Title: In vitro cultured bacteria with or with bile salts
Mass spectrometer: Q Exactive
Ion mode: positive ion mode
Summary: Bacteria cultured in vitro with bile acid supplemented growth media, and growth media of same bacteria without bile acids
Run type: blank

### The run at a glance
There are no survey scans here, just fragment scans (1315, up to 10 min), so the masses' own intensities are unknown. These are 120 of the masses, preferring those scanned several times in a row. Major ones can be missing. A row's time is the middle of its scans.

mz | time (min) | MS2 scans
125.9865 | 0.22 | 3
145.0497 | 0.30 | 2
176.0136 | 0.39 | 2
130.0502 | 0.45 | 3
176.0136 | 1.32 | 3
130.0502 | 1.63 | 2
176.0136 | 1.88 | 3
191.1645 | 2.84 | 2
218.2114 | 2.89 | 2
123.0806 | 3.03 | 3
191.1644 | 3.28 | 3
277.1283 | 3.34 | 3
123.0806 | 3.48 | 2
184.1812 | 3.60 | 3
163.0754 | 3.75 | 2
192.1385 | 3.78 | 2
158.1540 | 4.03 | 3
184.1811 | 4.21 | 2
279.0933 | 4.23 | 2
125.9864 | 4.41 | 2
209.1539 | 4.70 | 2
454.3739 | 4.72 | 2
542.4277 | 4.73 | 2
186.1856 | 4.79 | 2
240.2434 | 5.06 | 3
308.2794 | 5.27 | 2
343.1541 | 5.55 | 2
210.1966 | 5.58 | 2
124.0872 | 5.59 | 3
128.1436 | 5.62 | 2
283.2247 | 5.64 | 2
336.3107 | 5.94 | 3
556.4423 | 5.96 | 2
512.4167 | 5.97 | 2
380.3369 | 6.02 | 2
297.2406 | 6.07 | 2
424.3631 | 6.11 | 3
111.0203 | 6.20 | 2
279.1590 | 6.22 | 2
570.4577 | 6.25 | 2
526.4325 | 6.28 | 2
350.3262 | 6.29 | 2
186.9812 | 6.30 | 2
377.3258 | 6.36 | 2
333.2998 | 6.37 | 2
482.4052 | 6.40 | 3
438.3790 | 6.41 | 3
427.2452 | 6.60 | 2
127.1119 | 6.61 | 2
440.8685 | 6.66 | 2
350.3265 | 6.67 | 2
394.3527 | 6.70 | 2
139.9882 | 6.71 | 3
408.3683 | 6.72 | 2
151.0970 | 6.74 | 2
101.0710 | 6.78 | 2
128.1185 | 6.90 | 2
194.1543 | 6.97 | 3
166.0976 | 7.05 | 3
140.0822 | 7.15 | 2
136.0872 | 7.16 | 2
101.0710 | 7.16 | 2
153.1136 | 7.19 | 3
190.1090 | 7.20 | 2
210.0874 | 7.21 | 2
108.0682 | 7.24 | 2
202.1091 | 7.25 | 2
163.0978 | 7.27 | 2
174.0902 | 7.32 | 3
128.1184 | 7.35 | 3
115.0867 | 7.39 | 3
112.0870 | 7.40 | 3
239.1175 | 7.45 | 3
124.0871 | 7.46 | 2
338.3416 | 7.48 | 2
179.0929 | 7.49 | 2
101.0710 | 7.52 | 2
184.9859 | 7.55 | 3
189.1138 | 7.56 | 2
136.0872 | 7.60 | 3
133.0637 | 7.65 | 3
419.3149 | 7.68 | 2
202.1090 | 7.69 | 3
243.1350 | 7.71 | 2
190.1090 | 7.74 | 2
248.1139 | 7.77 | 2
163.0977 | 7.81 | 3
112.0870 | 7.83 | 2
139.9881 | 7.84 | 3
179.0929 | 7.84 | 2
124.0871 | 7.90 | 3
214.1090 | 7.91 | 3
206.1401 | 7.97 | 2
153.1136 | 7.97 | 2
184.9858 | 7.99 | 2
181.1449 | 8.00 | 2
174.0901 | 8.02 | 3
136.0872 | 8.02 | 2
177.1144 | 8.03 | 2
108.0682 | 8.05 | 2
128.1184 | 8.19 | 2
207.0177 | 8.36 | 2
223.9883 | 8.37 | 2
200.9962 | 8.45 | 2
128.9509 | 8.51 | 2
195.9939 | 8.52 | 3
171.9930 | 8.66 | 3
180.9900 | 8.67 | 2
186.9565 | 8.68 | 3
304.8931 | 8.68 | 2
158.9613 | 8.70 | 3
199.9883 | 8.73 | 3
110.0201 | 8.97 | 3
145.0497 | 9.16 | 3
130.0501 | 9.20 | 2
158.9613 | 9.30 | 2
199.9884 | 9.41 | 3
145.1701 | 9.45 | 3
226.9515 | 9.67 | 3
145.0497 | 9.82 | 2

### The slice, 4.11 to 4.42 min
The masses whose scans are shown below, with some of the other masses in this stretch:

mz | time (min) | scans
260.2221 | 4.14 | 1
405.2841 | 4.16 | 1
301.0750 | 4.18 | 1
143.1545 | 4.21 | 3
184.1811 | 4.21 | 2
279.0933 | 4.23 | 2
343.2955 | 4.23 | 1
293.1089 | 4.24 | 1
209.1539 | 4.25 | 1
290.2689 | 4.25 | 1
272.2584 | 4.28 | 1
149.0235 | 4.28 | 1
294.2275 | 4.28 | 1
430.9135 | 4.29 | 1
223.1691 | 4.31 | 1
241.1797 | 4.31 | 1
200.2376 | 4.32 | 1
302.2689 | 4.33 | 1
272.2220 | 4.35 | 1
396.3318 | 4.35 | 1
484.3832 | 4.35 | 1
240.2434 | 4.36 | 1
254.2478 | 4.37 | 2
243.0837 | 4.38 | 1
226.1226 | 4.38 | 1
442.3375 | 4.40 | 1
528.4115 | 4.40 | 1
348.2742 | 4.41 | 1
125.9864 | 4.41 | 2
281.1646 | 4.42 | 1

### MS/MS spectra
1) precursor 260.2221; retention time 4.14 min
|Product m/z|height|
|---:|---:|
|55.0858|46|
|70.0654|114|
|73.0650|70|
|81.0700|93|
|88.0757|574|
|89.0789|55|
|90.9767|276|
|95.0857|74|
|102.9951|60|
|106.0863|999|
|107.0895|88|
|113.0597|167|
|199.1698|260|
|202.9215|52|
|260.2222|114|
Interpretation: [M+H]+ of C14H29NO3, probably N,N-bis(2-hydroxyethyl)decanamide, CCCCCCCCCC(=O)N(CCO)CCO. Confidence 0.75.
Assigned peaks:
  m/z 260.2222 precursor
  m/z 199.1698 C12H23O2+ (loss of C2H7NO)
  m/z 113.0597 C6H9O2+
  m/z 106.0863 C4H12NO2+ (piece *N(CCO)CCO)
  m/z 95.0857 C7H11+
  m/z 88.0757 C4H10NO+
  m/z 81.0700 C6H9+
  m/z 73.0650 C4H9O+
  m/z 70.0654 C4H8N+
Ranked candidates for C14H29NO3 [M+H]+:
  N,N-bis(2-hydroxyethyl)decanamide, CCCCCCCCCC(=O)N(CCO)CCO, p=75%
  something else, p=25%

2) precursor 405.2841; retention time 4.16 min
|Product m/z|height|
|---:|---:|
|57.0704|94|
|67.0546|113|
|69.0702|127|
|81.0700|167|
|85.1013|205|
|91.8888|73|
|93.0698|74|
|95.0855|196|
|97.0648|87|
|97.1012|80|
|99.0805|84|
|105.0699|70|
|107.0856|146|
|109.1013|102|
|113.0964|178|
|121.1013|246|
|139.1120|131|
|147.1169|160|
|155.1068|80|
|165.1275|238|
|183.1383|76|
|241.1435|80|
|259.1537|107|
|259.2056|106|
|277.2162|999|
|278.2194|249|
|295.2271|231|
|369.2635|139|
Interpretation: Tentatively the lipid MG 18:1;O3 (C21H40O7, [M+H]+). Confidence 0.52.
Assigned peaks:
  m/z 369.2635 C21H37O5+ (loss of 2 H2O)
  m/z 295.2271 C18H31O3+
  m/z 277.2162 C18H29O2+
  m/z 259.2056 C18H27O+
  m/z 259.1537 C13H23O5+
  m/z 183.1383 C11H19O2+
  m/z 165.1275 C11H17O+
  m/z 155.1068 C9H15O2+
  m/z 147.1169 C11H15+
  m/z 139.1120 C9H15O+
  m/z 121.1013 C9H13+
  m/z 113.0964 C7H13O+
  m/z 109.1013 C8H13+
  m/z 107.0856 C8H11+
  m/z 105.0699 C8H9+
  m/z 99.0805 C6H11O+
  m/z 97.1012 C7H13+
  m/z 97.0648 C6H9O+
  m/z 95.0855 C7H11+
  m/z 93.0698 C7H9+
  m/z 85.1013 C6H13+
  m/z 81.0700 C6H9+
  m/z 69.0702 C5H9+
  m/z 67.0546 C5H7+
  m/z 57.0704 C4H9+

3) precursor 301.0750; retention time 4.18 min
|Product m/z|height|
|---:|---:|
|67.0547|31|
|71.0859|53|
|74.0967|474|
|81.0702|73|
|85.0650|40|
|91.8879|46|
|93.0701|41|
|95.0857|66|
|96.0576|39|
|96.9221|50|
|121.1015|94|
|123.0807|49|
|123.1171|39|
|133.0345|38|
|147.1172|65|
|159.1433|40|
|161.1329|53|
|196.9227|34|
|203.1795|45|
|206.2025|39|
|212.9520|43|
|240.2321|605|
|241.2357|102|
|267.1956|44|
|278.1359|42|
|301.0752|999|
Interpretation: Ion formula probably C18H15NaOP+. This ion alone may not settle the call. Some main peaks are unassigned, so the spectrum may be mixed.

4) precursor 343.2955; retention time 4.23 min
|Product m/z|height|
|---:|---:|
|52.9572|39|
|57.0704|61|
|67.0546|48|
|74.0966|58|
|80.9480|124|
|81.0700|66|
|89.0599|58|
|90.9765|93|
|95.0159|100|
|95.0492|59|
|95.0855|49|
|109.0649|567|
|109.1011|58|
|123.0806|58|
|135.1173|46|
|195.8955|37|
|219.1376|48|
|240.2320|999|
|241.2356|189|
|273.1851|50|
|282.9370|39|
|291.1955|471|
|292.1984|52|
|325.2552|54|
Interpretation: Ion formula C19H39N2O3+; adduct and structure open. Confidence 0.99.
Assigned peaks:
  m/z 240.2320 C15H30NO+
  m/z 135.1173 C10H15+
  m/z 123.0806 C8H11O+
  m/z 109.1011 C8H13+
  m/z 109.0649 C7H9O+
  m/z 95.0855 C7H11+
  m/z 95.0492 C6H7O+
  m/z 81.0700 C6H9+
  m/z 74.0966 C4H12N+
  m/z 67.0546 C5H7+
  m/z 57.0704 C4H9+

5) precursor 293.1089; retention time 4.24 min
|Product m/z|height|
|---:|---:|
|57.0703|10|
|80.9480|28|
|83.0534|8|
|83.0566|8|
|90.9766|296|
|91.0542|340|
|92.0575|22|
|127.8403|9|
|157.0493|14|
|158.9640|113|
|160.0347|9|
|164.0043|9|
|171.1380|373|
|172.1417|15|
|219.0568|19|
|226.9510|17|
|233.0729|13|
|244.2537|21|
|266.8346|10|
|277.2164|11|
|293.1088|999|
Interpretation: Ion formula C19H18OP+; adduct and structure open.

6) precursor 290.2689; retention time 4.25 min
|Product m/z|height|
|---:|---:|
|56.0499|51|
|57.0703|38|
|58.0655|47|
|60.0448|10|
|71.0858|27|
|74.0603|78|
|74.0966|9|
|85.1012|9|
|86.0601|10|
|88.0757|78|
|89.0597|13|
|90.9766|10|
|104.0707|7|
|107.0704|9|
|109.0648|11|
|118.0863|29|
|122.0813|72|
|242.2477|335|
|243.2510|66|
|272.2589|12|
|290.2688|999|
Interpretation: Ion formula C16H36NO3+; adduct and structure open. Confidence 0.99.
Assigned peaks:
  m/z 290.2688 precursor
  m/z 242.2477 C15H32NO+ (loss of CH4O2)
  m/z 122.0813 C4H12NO3+
  m/z 118.0863 C5H12NO2+
  m/z 88.0757 C4H10NO+
  m/z 74.0603 C3H8NO+
  m/z 71.0858 C5H11+
  m/z 58.0655 C3H8N+
  m/z 57.0703 C4H9+
  m/z 56.0499 C3H6N+

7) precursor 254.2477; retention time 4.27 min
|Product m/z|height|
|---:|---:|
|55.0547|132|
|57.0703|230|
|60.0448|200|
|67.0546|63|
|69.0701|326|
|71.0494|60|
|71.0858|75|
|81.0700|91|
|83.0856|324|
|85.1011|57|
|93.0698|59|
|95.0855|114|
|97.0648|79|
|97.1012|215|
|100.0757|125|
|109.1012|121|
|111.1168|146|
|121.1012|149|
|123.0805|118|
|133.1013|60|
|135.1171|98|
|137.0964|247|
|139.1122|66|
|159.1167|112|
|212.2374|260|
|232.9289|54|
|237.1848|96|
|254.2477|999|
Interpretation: Ion C16H32NO+, likely [M+H]+ of C16H31NO; structure open. Confidence 0.85.
Assigned peaks:
  m/z 254.2477 precursor
  m/z 212.2374 C14H30N+ (loss of C2H2O)
  m/z 139.1122 C9H15O+
  m/z 137.0964 C9H13O+
  m/z 135.1171 C10H15+
  m/z 133.1013 C10H13+
  m/z 123.0805 C8H11O+
  m/z 121.1012 C9H13+
  m/z 111.1168 C8H15+
  m/z 109.1012 C8H13+
  m/z 100.0757 C5H10NO+
  m/z 97.1012 C7H13+
  m/z 97.0648 C6H9O+
  m/z 95.0855 C7H11+
  m/z 93.0698 C7H9+
  m/z 85.1011 C6H13+
  m/z 83.0856 C6H11+
  m/z 81.0700 C6H9+
  m/z 71.0858 C5H11+
  m/z 71.0494 C4H7O+
  m/z 69.0701 C5H9+
  m/z 67.0546 C5H7+
  m/z 60.0448 C2H6NO+
  m/z 57.0703 C4H9+
  m/z 55.0547 C4H7+
Ranked candidates for C16H31NO [M+H]+:
  N-[(E)-tetradec-2-enyl]acetamide, CCCCCCCCCCCC=CCNC(C)=O, p=22%
  something else, p=78%

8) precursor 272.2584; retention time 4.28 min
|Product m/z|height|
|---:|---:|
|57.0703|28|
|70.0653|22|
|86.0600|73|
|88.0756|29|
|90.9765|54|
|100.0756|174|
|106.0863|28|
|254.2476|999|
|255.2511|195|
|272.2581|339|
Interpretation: Ion C16H34NO2+, likely [M+H]+ of C16H33NO2; structure open. Confidence 0.80.
Assigned peaks:
  m/z 272.2581 precursor
  m/z 254.2476 C16H32NO+ (loss of H2O)
  m/z 100.0756 C5H10NO+
  m/z 86.0600 C4H8NO+
Ranked candidates for C16H33NO2 [M+H]+:
  CCCCCCCCCCCCN1CCOC(O)C1 (in silico), p=11%
  something else, p=89%

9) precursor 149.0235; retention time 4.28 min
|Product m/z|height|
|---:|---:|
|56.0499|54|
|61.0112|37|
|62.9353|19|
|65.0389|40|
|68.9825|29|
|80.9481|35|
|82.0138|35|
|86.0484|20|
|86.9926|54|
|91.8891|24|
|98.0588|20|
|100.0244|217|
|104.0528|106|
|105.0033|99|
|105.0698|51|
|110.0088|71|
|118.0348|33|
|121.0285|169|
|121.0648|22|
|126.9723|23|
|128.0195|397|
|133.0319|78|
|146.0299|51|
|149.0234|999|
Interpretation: Ion formula C8H5O3+; adduct and structure open. May be an in-source fragment.

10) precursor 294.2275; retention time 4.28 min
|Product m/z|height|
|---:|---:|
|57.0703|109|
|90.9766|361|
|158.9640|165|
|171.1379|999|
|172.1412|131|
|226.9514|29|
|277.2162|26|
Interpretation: Ion formula C14H32NO5+; adduct and structure open. Some main peaks are unassigned, so the spectrum may be mixed.

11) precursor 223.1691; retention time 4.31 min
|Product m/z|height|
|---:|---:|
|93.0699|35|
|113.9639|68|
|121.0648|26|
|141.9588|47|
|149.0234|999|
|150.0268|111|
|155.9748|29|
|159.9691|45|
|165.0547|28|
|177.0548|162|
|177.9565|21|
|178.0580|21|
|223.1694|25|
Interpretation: Ion formula probably C14H23O2+. The call may need more than this one scan. Some main peaks are unassigned, so the spectrum may be mixed.

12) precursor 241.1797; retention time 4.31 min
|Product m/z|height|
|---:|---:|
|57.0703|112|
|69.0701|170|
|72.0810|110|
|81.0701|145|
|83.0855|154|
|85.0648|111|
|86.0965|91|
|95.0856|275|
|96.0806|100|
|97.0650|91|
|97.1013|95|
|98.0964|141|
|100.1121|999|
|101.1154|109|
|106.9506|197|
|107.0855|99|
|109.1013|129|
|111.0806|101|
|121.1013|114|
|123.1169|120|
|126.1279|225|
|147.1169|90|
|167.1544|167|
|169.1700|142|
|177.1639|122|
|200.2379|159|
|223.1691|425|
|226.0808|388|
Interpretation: Ion formula probably C14H25O3+. Some main peaks are unassigned, so the spectrum may be mixed.

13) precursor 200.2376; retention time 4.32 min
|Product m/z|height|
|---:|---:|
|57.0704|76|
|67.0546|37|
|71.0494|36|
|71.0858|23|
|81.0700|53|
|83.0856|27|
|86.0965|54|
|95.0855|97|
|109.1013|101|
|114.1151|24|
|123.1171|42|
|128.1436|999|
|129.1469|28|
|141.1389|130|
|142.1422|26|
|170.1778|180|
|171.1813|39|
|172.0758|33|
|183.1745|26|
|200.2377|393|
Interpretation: Ion formula probably C13H30N+. The call may need more than this one scan. Confidence 0.62.
Assigned peaks:
  m/z 200.2377 precursor
  m/z 128.1436 C8H18N+ (loss of C5H12)
  m/z 86.0965 C5H12N+
  m/z 57.0704 C4H9+

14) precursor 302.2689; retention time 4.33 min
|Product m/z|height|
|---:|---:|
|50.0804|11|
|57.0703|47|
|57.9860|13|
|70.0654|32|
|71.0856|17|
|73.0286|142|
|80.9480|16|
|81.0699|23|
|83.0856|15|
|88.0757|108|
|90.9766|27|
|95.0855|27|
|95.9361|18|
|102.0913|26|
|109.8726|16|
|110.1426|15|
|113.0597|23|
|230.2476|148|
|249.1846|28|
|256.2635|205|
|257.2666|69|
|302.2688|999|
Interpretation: Ion C17H36NO3+, likely [M+H]+ of C17H35NO3; structure open. Confidence 0.73.
Assigned peaks:
  m/z 302.2688 precursor
  m/z 256.2635 C16H34NO+ (loss of CH2O2)
  m/z 230.2476 C14H32NO+ (loss of C3H4O2)
  m/z 113.0597 C6H9O2+
  m/z 102.0913 C5H12NO+
  m/z 95.0855 C7H11+
  m/z 88.0757 C4H10NO+
  m/z 83.0856 C6H11+
  m/z 81.0699 C6H9+
  m/z 73.0286 C3H5O2+
  m/z 71.0856 C5H11+
  m/z 70.0654 C4H8N+
  m/z 57.0703 C4H9+

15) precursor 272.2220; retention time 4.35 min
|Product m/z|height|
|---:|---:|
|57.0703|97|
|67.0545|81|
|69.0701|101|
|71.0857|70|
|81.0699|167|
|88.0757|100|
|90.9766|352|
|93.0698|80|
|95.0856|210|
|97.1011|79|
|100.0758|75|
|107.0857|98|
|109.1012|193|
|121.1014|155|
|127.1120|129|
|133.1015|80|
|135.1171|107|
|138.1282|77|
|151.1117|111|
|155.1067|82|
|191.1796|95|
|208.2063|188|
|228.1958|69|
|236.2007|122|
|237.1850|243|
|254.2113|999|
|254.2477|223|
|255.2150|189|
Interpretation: Ion C15H30NO3+, likely [M+H]+ of C15H29NO3; structure open. Confidence 0.79.
Assigned peaks:
  m/z 254.2113 C15H28NO2+ (loss of H2O)
  m/z 237.1850 C15H25O2+ (loss of H2O + NH3)
  m/z 236.2007 C15H26NO+ (loss of 2 H2O)
  m/z 228.1958 C13H26NO2+ (loss of C2H4O)
  m/z 208.2063 C14H26N+ (loss of CH2O2 + H2O)
  m/z 191.1796 C14H23+
  m/z 155.1067 C9H15O2+
  m/z 138.1282 C9H16N+
  m/z 135.1171 C10H15+
  m/z 133.1015 C10H13+
  m/z 127.1120 C8H15O+
  m/z 121.1014 C9H13+
  m/z 109.1012 C8H13+
  m/z 107.0857 C8H11+
  m/z 100.0758 C5H10NO+
  m/z 97.1011 C7H13+
  m/z 95.0856 C7H11+
  m/z 93.0698 C7H9+
  m/z 88.0757 C4H10NO+
  m/z 81.0699 C6H9+
  m/z 71.0857 C5H11+
  m/z 69.0701 C5H9+
  m/z 67.0545 C5H7+
  m/z 57.0703 C4H9+

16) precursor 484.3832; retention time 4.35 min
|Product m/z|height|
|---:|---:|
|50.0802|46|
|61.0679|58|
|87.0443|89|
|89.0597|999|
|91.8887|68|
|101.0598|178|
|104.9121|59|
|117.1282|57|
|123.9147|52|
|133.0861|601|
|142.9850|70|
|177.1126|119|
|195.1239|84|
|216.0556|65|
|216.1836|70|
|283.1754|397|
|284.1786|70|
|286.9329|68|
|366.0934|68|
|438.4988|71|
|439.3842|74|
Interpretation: Ion C24H54NO8+, likely [M+NH4]+ of C24H50O8; structure open. Confidence 0.91.
Assigned peaks:
  m/z 283.1754 C12H27O7+
  m/z 177.1126 C8H17O4+
  m/z 133.0861 C6H13O3+
  m/z 117.1282 C7H17O+
  m/z 101.0598 C5H9O2+
  m/z 89.0597 C4H9O2+
  m/z 87.0443 C4H7O2+
Ranked candidates for C24H50O8 [M+NH4]+:
  OCCCCCCCCCCCCOCCOCCOCCOCCOCCOCCO, p=26%
  CCCCCCCCCCC(O)COCCOCCOCCOCCOCCOCCO, p=6%
  something else, p=68%

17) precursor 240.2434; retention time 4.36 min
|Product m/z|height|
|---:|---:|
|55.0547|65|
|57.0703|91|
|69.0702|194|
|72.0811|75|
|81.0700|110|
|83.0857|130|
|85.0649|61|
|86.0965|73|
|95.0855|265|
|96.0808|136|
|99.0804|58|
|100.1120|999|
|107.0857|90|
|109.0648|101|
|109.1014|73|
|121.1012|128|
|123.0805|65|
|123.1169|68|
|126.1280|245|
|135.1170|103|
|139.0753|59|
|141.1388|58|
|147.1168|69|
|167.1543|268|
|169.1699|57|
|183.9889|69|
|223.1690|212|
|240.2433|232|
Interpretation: Ion formula probably C14H30N3+. The call may need more than this one scan. Confidence 0.68.
Assigned peaks:
  m/z 240.2433 precursor
  m/z 169.1699 C10H21N2+ (loss of C4H9N)
  m/z 167.1543 C10H19N2+ (loss of C4H11N)
  m/z 141.1388 C8H17N2+ (loss of C6H13N)
  m/z 126.1280 C8H16N+
  m/z 123.1169 C9H15+
  m/z 121.1012 C9H13+
  m/z 109.1014 C8H13+
  m/z 107.0857 C8H11+
  m/z 100.1120 C6H14N+
  m/z 96.0808 C6H10N+
  m/z 95.0855 C7H11+
  m/z 86.0965 C5H12N+
  m/z 83.0857 C6H11+
  m/z 81.0700 C6H9+
  m/z 72.0811 C4H10N+
  m/z 69.0702 C5H9+
  m/z 57.0703 C4H9+
  m/z 55.0547 C4H7+

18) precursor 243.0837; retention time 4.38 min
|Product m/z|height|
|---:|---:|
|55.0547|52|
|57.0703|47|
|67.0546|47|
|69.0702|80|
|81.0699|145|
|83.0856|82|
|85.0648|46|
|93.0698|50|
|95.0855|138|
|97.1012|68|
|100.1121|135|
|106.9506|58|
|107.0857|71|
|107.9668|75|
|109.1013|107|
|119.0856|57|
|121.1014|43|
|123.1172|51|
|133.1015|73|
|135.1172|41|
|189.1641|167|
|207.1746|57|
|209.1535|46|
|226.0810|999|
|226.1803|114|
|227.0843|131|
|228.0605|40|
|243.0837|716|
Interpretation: By mass alone: 119.0856 C9H11+, 83.0856 C6H11+, 81.0699 C6H9+, 69.0702 C5H9+, 55.0547 C4H7+.

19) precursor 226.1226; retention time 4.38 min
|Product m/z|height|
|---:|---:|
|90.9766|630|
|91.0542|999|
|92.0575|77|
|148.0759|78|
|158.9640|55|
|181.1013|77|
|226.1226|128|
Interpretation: Ion formula probably C15H16NO+. Confidence 0.78.
Assigned peaks:
  m/z 226.1226 precursor
  m/z 181.1013 C14H13+ (loss of CH3NO)
  m/z 148.0759 C9H10NO+ (loss of C6H6)
  m/z 91.0542 C7H7+

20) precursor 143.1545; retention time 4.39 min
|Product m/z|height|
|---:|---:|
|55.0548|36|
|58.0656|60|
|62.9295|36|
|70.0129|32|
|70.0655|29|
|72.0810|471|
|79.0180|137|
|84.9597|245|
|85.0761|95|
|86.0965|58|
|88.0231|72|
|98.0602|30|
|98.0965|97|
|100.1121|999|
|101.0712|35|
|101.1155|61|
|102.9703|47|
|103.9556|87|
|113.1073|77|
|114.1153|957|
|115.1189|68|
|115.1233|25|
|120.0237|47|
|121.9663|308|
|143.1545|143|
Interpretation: Ion C8H19N2+, likely [M+H]+ of C8H18N2; structure open. Confidence 0.81.
Assigned peaks:
  m/z 143.1545 precursor
  m/z 113.1073 C6H13N2+ (loss of C2H6)
  m/z 100.1121 C6H14N+ (loss of C2H5N)
  m/z 98.0965 C6H12N+ (loss of C2H7N)
  m/z 86.0965 C5H12N+ (loss of C3H7N)
  m/z 85.0761 C4H9N2+ (loss of C4H10)
  m/z 72.0810 C4H10N+ (loss of C4H9N)
  m/z 58.0656 C3H8N+ (loss of C5H11N)

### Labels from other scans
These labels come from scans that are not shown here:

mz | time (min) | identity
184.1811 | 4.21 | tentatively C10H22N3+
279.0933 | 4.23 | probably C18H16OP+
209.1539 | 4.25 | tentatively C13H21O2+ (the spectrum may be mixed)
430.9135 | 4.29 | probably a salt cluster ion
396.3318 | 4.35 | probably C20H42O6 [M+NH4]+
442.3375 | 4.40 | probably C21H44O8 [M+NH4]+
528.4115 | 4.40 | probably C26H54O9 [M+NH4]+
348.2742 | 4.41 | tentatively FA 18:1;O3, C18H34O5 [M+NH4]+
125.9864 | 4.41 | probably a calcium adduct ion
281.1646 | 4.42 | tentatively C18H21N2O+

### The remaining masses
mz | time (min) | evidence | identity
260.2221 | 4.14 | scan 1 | likely N,N-bis(2-hydroxyethyl)decanamide, C14H29NO3 [M+H]+, usually a lab contaminant
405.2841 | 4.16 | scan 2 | tentatively MG 18:1;O3, C21H40O7 [M+H]+
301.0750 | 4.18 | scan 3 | tentatively C18H15NaOP+ (the spectrum may be mixed)
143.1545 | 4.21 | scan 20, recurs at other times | probably C8H18N2 [M+H]+ (perhaps background, or a peak's tail)
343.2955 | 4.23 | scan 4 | C19H39N2O3+
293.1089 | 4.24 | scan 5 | probably C19H18OP+
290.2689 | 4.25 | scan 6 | C16H36NO3+
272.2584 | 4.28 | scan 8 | probably C16H33NO2 [M+H]+
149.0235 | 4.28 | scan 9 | probably C8H5O3+
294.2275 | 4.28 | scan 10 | probably C14H32NO5+ (the spectrum may be mixed)
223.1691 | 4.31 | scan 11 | tentatively C14H23O2+ (the spectrum may be mixed)
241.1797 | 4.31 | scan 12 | tentatively C14H25O3+ (the spectrum may be mixed)
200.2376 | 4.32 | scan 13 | tentatively C13H30N+
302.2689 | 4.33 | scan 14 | probably C17H35NO3 [M+H]+
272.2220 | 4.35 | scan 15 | probably C15H29NO3 [M+H]+
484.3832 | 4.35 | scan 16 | probably C24H50O8 [M+NH4]+
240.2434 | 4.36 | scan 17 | tentatively C14H30N3+
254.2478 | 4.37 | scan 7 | probably C16H31NO [M+H]+
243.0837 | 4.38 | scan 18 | no label
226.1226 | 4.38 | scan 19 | tentatively C15H16NO+